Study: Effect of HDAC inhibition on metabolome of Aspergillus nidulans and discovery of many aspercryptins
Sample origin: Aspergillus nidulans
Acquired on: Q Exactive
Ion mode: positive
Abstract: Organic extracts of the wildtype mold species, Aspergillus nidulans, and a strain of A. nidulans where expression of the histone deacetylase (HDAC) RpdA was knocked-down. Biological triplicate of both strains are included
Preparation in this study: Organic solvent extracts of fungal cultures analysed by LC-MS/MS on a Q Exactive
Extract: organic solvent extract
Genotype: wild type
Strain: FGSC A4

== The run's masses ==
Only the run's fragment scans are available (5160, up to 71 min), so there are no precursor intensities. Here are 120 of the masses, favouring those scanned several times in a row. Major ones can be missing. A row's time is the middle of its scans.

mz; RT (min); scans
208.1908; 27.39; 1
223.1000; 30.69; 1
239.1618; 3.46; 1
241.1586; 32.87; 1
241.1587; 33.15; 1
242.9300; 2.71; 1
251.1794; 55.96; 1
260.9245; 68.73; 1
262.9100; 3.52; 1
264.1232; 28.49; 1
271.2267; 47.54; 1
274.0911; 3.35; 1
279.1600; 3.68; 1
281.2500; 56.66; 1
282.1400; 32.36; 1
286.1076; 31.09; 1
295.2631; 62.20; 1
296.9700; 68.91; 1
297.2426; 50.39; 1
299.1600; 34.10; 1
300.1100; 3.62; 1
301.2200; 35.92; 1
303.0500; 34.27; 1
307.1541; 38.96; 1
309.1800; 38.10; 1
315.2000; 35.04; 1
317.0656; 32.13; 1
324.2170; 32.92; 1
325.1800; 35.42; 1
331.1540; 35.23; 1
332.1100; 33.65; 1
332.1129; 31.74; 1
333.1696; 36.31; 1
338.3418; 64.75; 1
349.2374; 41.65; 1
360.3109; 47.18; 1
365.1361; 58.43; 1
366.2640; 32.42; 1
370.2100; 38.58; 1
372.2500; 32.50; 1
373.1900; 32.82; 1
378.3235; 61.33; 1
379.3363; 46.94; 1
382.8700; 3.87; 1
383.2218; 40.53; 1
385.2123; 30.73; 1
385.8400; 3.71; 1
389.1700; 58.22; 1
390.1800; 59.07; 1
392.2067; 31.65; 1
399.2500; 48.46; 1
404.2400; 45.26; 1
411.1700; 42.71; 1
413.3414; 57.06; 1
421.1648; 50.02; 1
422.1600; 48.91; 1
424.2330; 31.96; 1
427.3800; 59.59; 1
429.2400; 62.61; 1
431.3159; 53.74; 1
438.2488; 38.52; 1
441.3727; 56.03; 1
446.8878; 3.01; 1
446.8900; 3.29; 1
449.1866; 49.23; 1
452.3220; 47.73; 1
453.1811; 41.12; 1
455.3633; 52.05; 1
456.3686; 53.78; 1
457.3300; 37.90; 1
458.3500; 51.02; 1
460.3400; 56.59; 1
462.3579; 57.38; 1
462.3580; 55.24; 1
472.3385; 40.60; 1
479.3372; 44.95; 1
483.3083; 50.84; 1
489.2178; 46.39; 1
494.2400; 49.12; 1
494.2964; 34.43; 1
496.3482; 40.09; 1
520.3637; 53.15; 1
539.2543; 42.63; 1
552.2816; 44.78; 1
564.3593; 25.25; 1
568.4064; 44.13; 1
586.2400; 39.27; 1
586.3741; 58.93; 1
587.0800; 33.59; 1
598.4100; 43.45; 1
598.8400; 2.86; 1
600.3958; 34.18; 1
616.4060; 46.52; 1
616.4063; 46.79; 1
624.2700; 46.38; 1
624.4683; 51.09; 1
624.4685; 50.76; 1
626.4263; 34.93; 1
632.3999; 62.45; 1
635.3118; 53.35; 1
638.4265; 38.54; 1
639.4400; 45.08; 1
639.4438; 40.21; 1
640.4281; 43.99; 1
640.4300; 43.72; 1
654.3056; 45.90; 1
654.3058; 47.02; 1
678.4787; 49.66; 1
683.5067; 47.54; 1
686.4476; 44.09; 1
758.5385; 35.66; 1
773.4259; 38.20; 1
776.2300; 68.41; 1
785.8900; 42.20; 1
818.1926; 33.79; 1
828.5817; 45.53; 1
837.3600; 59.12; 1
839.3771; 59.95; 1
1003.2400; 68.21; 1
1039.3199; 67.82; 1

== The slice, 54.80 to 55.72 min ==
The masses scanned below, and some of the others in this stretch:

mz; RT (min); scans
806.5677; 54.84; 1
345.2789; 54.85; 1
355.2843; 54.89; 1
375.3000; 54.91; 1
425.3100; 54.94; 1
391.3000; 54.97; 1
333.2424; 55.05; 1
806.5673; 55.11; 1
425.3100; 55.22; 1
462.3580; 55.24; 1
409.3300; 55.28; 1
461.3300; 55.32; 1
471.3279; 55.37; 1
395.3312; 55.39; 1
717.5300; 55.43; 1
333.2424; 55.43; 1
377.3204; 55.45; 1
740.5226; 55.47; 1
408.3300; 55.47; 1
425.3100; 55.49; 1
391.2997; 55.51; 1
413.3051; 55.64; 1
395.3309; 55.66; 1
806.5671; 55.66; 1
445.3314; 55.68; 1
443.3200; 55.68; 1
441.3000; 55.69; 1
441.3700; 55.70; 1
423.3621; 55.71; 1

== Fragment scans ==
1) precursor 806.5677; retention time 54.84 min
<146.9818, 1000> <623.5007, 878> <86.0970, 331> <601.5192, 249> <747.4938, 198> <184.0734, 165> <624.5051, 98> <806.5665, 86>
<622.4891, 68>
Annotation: Best ion formula, uncertain: C44H82NNaO8P+. (p = 0.63). Class: Glycerophospholipids.
Assigned peaks:
  806.5665: C44H82NNaO8P+ (precursor)
  747.4938: C41H73NaO8P+ (loss of C3H9N)
  146.9818: C2H5NaO4P+
  86.0970: C5H12N+

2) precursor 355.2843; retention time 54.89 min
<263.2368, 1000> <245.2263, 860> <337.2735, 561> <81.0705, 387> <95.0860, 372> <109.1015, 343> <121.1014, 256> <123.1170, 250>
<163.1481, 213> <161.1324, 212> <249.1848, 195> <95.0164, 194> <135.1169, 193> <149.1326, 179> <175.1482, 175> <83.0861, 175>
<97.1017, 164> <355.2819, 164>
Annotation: Lipid MG 18:2 (C21H38O4, [M+H]+), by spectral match. (monoacylglycerol).
Assigned peaks:
  355.2819: C21H39O4+ (precursor)
  337.2735: C21H37O3+ (loss of H2O)
  263.2368: C18H31O+ (loss of C3H8O3)
  245.2263: C18H29+
  175.1482: C13H19+
  163.1481: C12H19+ (loss of C9H20O4)
  161.1324: C12H17+
  149.1326: C11H17+
  135.1169: C10H15+
  123.1170: C9H15+
  121.1014: C9H13+
  109.1015: C8H13+
  97.1017: C7H13+
  95.0860: C7H11+
  83.0861: C6H11+
  81.0705: C6H9+

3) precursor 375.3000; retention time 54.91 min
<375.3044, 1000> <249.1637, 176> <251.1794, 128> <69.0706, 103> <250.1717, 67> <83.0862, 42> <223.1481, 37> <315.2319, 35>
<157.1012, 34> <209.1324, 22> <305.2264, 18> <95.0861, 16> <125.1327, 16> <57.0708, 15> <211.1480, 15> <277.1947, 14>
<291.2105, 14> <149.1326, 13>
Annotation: By mass alone: 157.1012 C12H13+, 149.1326 C11H17+, 125.1327 C9H17+, 95.0861 C7H11+, 83.0862 C6H11+, 69.0706 C5H9+, 57.0708 C4H9+. Ranked ion formulas (unconfirmed): C23H39N2O2+, score 0.12. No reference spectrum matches.

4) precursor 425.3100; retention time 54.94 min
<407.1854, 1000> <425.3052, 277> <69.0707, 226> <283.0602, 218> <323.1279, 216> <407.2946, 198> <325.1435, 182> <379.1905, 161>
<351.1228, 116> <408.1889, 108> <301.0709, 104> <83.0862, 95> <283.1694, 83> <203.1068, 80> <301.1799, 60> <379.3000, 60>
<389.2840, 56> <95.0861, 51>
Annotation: Best ion formula, uncertain: C21H45O8+. This spectrum alone may not be enough to confirm it. Some main peaks are unassigned, so the spectrum may be mixed.

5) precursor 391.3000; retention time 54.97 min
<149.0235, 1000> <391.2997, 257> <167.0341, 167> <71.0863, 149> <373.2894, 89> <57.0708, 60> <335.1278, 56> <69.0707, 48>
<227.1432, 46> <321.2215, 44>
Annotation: Best ion formula, uncertain: C28H39O+. Another ion of the same compound would help confirm this. Some main peaks are unassigned, so the spectrum may be mixed.

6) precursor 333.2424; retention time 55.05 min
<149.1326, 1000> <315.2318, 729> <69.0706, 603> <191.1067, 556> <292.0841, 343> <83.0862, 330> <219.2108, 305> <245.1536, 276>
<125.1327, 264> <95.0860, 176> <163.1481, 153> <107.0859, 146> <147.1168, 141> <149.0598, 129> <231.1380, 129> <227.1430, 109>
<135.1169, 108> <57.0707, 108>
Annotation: Composition C21H33O3+; not identified further. (p = 1.00). Class: Prenol lipids.
Assigned peaks:
  315.2318: C21H31O2+ (loss of H2O)
  245.1536: C16H21O2+ (loss of C5H12O)
  231.1380: C15H19O2+ (loss of C6H14O)
  219.2108: C16H27+ (loss of C5H6O3)
  191.1067: C12H15O2+ (loss of C9H18O)
  163.1481: C12H19+ (loss of C9H14O3)
  149.1326: C11H17+ (loss of C10H16O3)
  149.0598: C9H9O2+ (loss of C12H24O)
  147.1168: C11H15+ (loss of C10H18O3)
  135.1169: C10H15+ (loss of C11H18O3)
  125.1327: C9H17+
  107.0859: C8H11+
  95.0860: C7H11+
  83.0862: C6H11+
  69.0706: C5H9+
  57.0707: C4H9+

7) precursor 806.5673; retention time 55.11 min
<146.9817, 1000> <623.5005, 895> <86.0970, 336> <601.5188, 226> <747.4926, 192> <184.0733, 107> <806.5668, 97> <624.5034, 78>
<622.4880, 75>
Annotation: Best ion formula, uncertain: C44H82NNaO8P+. (p = 0.63).
Assigned peaks:
  806.5668: C44H82NNaO8P+ (precursor)
  747.4926: C41H73NaO8P+ (loss of C3H9N)
  146.9817: C2H5NaO4P+
  86.0970: C5H12N+

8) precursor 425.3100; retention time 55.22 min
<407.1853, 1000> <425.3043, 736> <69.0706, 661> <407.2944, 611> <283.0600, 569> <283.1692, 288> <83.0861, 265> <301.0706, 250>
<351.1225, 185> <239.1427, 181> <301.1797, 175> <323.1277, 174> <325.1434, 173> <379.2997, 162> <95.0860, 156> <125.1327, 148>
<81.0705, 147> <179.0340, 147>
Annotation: By mass alone: 125.1327 C9H17+, 95.0860 C7H11+, 83.0861 C6H11+, 81.0705 C6H9+, 69.0706 C5H9+. No formula scored well. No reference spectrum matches.

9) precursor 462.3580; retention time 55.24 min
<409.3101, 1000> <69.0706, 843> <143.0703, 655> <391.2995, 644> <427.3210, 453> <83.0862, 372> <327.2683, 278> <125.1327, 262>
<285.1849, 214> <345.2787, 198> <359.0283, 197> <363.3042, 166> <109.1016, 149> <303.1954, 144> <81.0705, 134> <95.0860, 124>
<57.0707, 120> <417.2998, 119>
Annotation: C28H48NO4+; most likely C28H44O4 as [M+NH4]+. No structure assigned. (p = 0.93).
Candidates for C28H44O4 [M+NH4]+, with the chance of each:
  3beta,5alpha,9alpha-trihydroxyergosta-7,22-dien-6-one, CC(C)C(C)C=CC(C)C1CCC2C3=CC(=O)C4(O)CC(O)CCC4(C)C3(O)CCC21C: 26%
  CC(C)C(C)C=CC(C)C1CCC2C3=CC(O)C45CC(O)CCC4(C)C3(CCC21C)OO5: 6%
  not listed: 68%
Assigned peaks:
  427.3210: C28H43O3+ (loss of H2O + NH3)
  417.2998: C26H41O4+ (loss of C2H7N)
  409.3101: C28H41O2+ (loss of 2 H2O + NH3)
  391.2995: C28H39O+
  363.3042: C27H39+
  345.2787: C23H37O2+ (loss of C5H11NO2)
  327.2683: C23H35O+ (loss of C5H13NO3)
  303.1954: C19H27O3+ (loss of C9H21NO)
  143.0703: C7H11O3+
  125.1327: C9H17+
  109.1016: C8H13+
  95.0860: C7H11+
  83.0862: C6H11+
  81.0705: C6H9+
  69.0706: C5H9+
  57.0707: C4H9+

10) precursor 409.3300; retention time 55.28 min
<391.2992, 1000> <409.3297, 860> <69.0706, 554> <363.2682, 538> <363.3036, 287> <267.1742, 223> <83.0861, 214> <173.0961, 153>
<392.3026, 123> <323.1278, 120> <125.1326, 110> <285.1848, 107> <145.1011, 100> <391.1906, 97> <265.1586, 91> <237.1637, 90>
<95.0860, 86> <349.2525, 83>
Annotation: By mass alone: 145.1011 C11H13+, 125.1326 C9H17+, 95.0860 C7H11+, 83.0861 C6H11+, 69.0706 C5H9+. No formula scored well. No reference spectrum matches.

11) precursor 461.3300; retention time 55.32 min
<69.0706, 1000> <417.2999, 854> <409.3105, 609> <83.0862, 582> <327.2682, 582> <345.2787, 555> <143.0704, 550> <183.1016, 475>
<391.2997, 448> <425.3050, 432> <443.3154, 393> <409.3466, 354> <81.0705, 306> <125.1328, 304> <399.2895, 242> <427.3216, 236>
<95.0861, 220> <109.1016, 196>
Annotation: By mass alone: 125.1328 C9H17+, 109.1016 C8H13+, 95.0861 C7H11+, 83.0862 C6H11+, 81.0705 C6H9+, 69.0706 C5H9+. No formula scored well. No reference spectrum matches.

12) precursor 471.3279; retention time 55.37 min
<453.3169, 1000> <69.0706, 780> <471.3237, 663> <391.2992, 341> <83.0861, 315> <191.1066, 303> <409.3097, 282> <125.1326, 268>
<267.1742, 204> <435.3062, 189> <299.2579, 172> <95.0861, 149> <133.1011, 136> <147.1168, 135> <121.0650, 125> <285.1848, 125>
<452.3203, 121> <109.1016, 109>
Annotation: Ranked ion formulas (unconfirmed): C33H43O2+, score 0.72. Assuming C33H43O2+: assigned ions: 453.3169 C33H41O+, 435.3062 C33H39+, 391.2992 C28H39O+, 285.1848 C19H25O2+, 267.1742 C19H23O+, 191.1066 C12H15O2+, 147.1168 C11H15+, 133.1011 C10H13+, 125.1326 C9H17+, 121.0650 C8H9O+, 109.1016 C8H13+, 95.0861 C7H11+, 83.0861 C6H11+, 69.0706 C5H9+. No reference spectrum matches.

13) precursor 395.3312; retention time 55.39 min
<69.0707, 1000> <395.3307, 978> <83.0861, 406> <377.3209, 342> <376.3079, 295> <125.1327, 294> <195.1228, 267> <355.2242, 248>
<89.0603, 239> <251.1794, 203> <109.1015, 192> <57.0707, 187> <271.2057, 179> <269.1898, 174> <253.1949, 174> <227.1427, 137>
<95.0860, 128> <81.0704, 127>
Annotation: C28H43O+; most likely C28H42O as [M+H]+. No structure assigned. (p = 0.73). Class: Steroids and steroid derivatives.
Candidates, with the chance of each:
  CC(C)C(C)C=CC(C)C1CC=C2C3=C(CCC21C)C1(C)CCC(O)CC1=CC3 as [M+H]+: 17%
  Cerevisterol, CC(C)C(C)C=CC(C)C1CCC2C3=CC(O)C4(O)CC(O)CCC4(C)C3CCC21C as [M+H-2H2O]+: 14%
  not listed: 69%
Assigned peaks:
  395.3307: C28H43O+ (precursor)
  377.3209: C28H41+ (loss of H2O)
  271.2057: C19H27O+ (loss of C9H16)
  269.1898: C19H25O+ (loss of C9H18)
  253.1949: C19H25+ (loss of C9H18O)
  251.1794: C19H23+ (loss of C9H20O)
  125.1327: C9H17+
  109.1015: C8H13+
  95.0860: C7H11+
  83.0861: C6H11+
  81.0704: C6H9+
  69.0707: C5H9+
  57.0707: C4H9+

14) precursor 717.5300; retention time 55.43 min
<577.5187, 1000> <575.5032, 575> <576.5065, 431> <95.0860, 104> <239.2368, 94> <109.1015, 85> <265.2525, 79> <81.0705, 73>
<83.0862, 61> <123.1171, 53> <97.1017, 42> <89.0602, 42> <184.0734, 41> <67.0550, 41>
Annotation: By mass alone: 123.1171 C9H15+, 109.1015 C8H13+, 95.0860 C7H11+, 83.0862 C6H11+, 81.0705 C6H9+. No formula scored well. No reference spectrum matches.

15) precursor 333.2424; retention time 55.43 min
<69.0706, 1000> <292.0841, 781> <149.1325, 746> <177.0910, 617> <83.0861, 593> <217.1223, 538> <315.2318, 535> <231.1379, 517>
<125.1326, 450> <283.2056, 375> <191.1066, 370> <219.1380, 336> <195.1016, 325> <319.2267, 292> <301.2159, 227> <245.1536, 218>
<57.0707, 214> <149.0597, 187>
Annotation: C21H33O3+; most likely C21H32O3 as [M+H]+. No structure assigned. (p = 0.92).
Candidates for C21H32O3 [M+H]+, with the chance of each:
  Demethylincisterol A3, CC(C)C(C)C=CC(C)C1CCC2C3=CC(=O)OC3(O)CCC21C: 5%
  Camphosterol A, CC(C=CC(C)C1CCC2C3=CC(=O)OC3CCC21C)C(C)CO: 5%
  not listed: 90%
Assigned peaks:
  319.2267: C20H31O3+ (loss of CH2)
  315.2318: C21H31O2+ (loss of H2O)
  301.2159: C20H29O2+ (loss of CH4O)
  283.2056: C20H27O+
  245.1536: C16H21O2+ (loss of C5H12O)
  231.1379: C15H19O2+ (loss of C6H14O)
  219.1380: C14H19O2+ (loss of C7H14O)
  217.1223: C14H17O2+ (loss of C7H16O)
  195.1016: C11H15O3+ (loss of C10H18)
  191.1066: C12H15O2+ (loss of C9H18O)
  177.0910: C11H13O2+ (loss of C10H20O)
  149.1325: C11H17+ (loss of C10H16O3)
  149.0597: C9H9O2+ (loss of C12H24O)
  125.1326: C9H17+
  83.0861: C6H11+
  69.0706: C5H9+
  57.0707: C4H9+

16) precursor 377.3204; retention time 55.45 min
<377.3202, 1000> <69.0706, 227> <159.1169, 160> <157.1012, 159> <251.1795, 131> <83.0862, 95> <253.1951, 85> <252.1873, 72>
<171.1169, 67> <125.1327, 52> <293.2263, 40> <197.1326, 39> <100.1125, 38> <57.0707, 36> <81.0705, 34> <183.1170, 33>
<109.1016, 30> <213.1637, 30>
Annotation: C28H41+; most likely C28H44O2 as [M+H-2H2O]+. No structure assigned. (p = 0.81). Class: Steroids and steroid derivatives.
Candidates for C28H44O2 [M+H-2H2O]+, with the chance of each:
  5,6-Epoxyergosterol, CC(C)C(C)C=CC(C)C1CCC2C3=CC4OC45CC(O)CCC5(C)C3CCC21C: 15%
  CC(C)C(C)C=CC(C)C1CCC2C3=CCC4(O)CC(O)CCC4(C)C3=CCC21C (in silico): 4%
  CC(C)C(C)C=CC(C)C1CCC2C3=CC(O)C4=CC(O)CCC4(C)C3CCC21C (in silico): 4%
  not listed: 77%
Assigned peaks:
  377.3202: C28H41+ (precursor)
  293.2263: C22H29+ (loss of C6H12)
  253.1951: C19H25+ (loss of C9H16)
  252.1873: C19H24+•
  251.1795: C19H23+ (loss of C9H18)
  213.1637: C16H21+ (loss of C12H20)
  197.1326: C15H17+ (loss of C13H24)
  183.1170: C14H15+ (loss of C14H26)
  171.1169: C13H15+
  159.1169: C12H15+
  157.1012: C12H13+
  125.1327: C9H17+
  109.1016: C8H13+
  83.0862: C6H11+
  81.0705: C6H9+
  69.0706: C5H9+
  57.0707: C4H9+

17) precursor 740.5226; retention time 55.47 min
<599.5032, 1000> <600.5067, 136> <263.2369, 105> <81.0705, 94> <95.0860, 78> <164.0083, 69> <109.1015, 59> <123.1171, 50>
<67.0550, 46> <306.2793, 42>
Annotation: phosphatidylethanolamine; PE 36:4; C41H74NO8P; [M+H]+. Only the total of carbons and double bonds is known.
Assigned peaks:
  599.5032: C39H67O4+ (loss of C2H8NO4P)
  306.2793: C20H36NO+
  263.2369: C18H31O+
  123.1171: C9H15+
  109.1015: C8H13+
  95.0860: C7H11+
  81.0705: C6H9+
  67.0550: C5H7+

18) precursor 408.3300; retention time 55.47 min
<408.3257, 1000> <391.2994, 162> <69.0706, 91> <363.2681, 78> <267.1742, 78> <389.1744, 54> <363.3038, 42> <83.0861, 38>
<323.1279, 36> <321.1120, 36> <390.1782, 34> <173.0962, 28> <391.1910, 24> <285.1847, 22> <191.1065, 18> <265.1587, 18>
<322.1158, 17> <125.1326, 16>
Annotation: By mass alone: 125.1326 C9H17+, 83.0861 C6H11+, 69.0706 C5H9+. No formula scored well. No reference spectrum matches.

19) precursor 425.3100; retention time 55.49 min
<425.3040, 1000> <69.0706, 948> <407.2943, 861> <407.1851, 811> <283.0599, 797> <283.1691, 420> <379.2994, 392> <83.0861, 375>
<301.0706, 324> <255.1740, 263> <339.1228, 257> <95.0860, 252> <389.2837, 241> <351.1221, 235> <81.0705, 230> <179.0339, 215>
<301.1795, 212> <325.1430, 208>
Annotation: By mass alone: 95.0860 C7H11+, 83.0861 C6H11+, 81.0705 C6H9+, 69.0706 C5H9+. No formula scored well. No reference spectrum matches.

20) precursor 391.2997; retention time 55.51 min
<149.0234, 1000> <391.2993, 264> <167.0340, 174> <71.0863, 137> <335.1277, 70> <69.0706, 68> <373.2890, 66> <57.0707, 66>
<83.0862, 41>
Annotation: Composition C28H39O+; not identified further. Another ion of the same compound would help confirm this. Some main peaks are unassigned, so the spectrum may be mixed.

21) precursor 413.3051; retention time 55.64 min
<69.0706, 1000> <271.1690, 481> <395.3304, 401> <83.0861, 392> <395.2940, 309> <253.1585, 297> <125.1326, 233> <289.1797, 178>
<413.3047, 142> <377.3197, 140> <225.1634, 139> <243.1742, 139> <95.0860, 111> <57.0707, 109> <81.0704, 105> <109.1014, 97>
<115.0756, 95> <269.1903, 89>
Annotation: Composition C27H41O3+; not identified further. (p = 0.98).
Assigned peaks:
  413.3047: C27H41O3+ (precursor)
  395.2940: C27H39O2+ (loss of H2O)
  289.1797: C18H25O3+ (loss of C9H16)
  271.1690: C18H23O2+ (loss of C9H18O)
  269.1903: C19H25O+ (loss of C8H16O2)
  253.1585: C18H21O+ (loss of C9H20O2)
  243.1742: C17H23O+ (loss of C10H18O2)
  125.1326: C9H17+
  115.0756: C6H11O2+
  109.1014: C8H13+
  95.0860: C7H11+
  83.0861: C6H11+
  81.0704: C6H9+
  69.0706: C5H9+
  57.0707: C4H9+

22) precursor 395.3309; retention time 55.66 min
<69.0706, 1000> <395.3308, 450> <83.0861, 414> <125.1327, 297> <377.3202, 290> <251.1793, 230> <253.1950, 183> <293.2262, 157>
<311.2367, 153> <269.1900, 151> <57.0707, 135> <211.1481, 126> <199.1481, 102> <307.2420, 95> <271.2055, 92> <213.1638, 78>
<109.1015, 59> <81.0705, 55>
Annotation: Composition C28H43O+; not identified further. (p = 1.00). Class: Steroids and steroid derivatives.
Assigned peaks:
  395.3308: C28H43O+ (precursor)
  377.3202: C28H41+ (loss of H2O)
  311.2367: C22H31O+ (loss of C6H12)
  307.2420: C23H31+ (loss of C5H12O)
  293.2262: C22H29+ (loss of C6H14O)
  271.2055: C19H27O+ (loss of C9H16)
  269.1900: C19H25O+ (loss of C9H18)
  253.1950: C19H25+ (loss of C9H18O)
  251.1793: C19H23+ (loss of C9H20O)
  213.1638: C16H21+ (loss of C12H22O)
  211.1481: C16H19+ (loss of C12H24O)
  199.1481: C15H19+ (loss of C13H24O)
  125.1327: C9H17+
  109.1015: C8H13+
  83.0861: C6H11+
  81.0705: C6H9+
  69.0706: C5H9+
  57.0707: C4H9+

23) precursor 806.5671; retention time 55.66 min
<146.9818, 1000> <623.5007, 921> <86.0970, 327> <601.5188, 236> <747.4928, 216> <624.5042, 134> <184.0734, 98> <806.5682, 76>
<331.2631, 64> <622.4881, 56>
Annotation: Best ion formula, uncertain: C44H82NNaO8P+. (p = 0.74). Class: Glycerophospholipids.
Assigned peaks:
  806.5682: C44H82NNaO8P+ (precursor)
  747.4928: C41H73NaO8P+ (loss of C3H9N)
  146.9818: C2H5NaO4P+
  86.0970: C5H12N+

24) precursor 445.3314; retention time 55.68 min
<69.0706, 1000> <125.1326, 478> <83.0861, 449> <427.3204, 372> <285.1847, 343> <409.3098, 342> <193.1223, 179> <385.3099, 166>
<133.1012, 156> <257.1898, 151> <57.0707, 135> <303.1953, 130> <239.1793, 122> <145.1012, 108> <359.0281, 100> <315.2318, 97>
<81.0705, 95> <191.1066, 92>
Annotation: Composition C28H45O4+; not identified further. (p = 1.00).
Assigned peaks:
  427.3204: C28H43O3+ (loss of H2O)
  409.3098: C28H41O2+ (loss of 2 H2O)
  385.3099: C26H41O2+ (loss of C2H4O2)
  315.2318: C21H31O2+ (loss of C7H14O2)
  303.1953: C19H27O3+ (loss of C9H18O)
  285.1847: C19H25O2+ (loss of C9H20O2)
  257.1898: C18H25O+ (loss of C10H20O3)
  239.1793: C18H23+
  193.1223: C12H17O2+
  191.1066: C12H15O2+
  145.1012: C11H13+
  133.1012: C10H13+
  125.1326: C9H17+
  83.0861: C6H11+
  81.0705: C6H9+
  69.0706: C5H9+
  57.0707: C4H9+

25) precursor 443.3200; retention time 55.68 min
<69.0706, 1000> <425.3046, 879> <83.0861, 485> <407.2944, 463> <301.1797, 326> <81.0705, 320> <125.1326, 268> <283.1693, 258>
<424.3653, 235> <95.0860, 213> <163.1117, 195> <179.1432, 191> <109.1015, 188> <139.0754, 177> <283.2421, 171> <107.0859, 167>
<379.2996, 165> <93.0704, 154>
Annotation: By mass alone: 125.1326 C9H17+, 109.1015 C8H13+, 107.0859 C8H11+, 95.0860 C7H11+, 93.0704 C7H9+, 83.0861 C6H11+, 81.0705 C6H9+, 69.0706 C5H9+. No formula scored well. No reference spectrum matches.

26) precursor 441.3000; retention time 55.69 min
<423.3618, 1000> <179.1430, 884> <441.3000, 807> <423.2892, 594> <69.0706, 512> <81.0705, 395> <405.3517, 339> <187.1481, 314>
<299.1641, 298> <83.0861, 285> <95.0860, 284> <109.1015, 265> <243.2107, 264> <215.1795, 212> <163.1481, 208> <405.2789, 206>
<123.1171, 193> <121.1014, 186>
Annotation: Composition C28H41O4+; not identified further. (p = 0.95).
Assigned peaks:
  441.3000: C28H41O4+ (precursor)
  423.2892: C28H39O3+ (loss of H2O)
  405.2789: C28H37O2+ (loss of 2 H2O)
  299.1641: C19H23O3+ (loss of C9H18O)
  243.2107: C18H27+ (loss of C10H14O4)
  215.1795: C16H23+
  187.1481: C14H19+
  179.1430: C12H19O+
  163.1481: C12H19+
  123.1171: C9H15+
  121.1014: C9H13+
  109.1015: C8H13+
  95.0860: C7H11+
  83.0861: C6H11+
  81.0705: C6H9+
  69.0706: C5H9+

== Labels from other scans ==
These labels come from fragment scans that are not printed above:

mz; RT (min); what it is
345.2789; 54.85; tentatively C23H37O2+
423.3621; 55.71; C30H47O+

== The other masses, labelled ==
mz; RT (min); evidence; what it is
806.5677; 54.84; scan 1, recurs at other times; tentatively C44H82NNaO8P+ (perhaps background, or a peak's tail)
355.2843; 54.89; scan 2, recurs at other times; putatively MG 18:2, C21H38O4 [M+H]+ (perhaps background, or a peak's tail)
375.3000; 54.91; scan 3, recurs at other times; unknown (perhaps background, or a peak's tail)
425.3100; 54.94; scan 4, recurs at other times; tentatively C21H45O8+ (the spectrum may be mixed) (perhaps background, or a peak's tail)
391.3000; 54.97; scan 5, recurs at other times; tentatively C28H39O+ (the spectrum may be mixed) (perhaps background, or a peak's tail)
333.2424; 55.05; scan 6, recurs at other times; C21H33O3+ (perhaps background, or a peak's tail)
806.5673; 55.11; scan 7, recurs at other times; tentatively C44H82NNaO8P+ (perhaps background, or a peak's tail)
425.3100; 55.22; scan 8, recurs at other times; unknown (perhaps background, or a peak's tail)
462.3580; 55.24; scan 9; probably C28H44O4 [M+NH4]+
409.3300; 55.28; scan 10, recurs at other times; unknown (perhaps background, or a peak's tail)
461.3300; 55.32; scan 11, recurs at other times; unknown (perhaps background, or a peak's tail)
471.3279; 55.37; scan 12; unknown
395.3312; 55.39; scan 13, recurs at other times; probably C28H42O [M+H]+ (perhaps background, or a peak's tail)
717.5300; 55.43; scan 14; unknown
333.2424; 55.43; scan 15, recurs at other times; probably C21H32O3 [M+H]+ (perhaps background, or a peak's tail)
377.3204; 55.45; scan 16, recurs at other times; probably C28H44O2 [M+H-2H2O]+ (perhaps background, or a peak's tail)
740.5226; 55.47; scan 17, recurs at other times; PE 36:4, C41H74NO8P [M+H]+ (perhaps background, or a peak's tail)
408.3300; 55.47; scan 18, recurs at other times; unknown (perhaps background, or a peak's tail)
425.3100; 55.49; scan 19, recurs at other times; unknown (perhaps background, or a peak's tail)
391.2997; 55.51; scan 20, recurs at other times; probably C28H39O+ (the spectrum may be mixed) (perhaps background, or a peak's tail)
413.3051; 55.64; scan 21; C27H41O3+
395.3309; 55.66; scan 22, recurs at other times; C28H43O+ (perhaps background, or a peak's tail)
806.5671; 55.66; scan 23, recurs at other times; tentatively C44H82NNaO8P+ (perhaps background, or a peak's tail)
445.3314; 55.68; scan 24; C28H45O4+
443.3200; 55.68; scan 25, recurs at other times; unknown (perhaps background, or a peak's tail)
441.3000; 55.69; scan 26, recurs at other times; C28H41O4+ (perhaps background, or a peak's tail)
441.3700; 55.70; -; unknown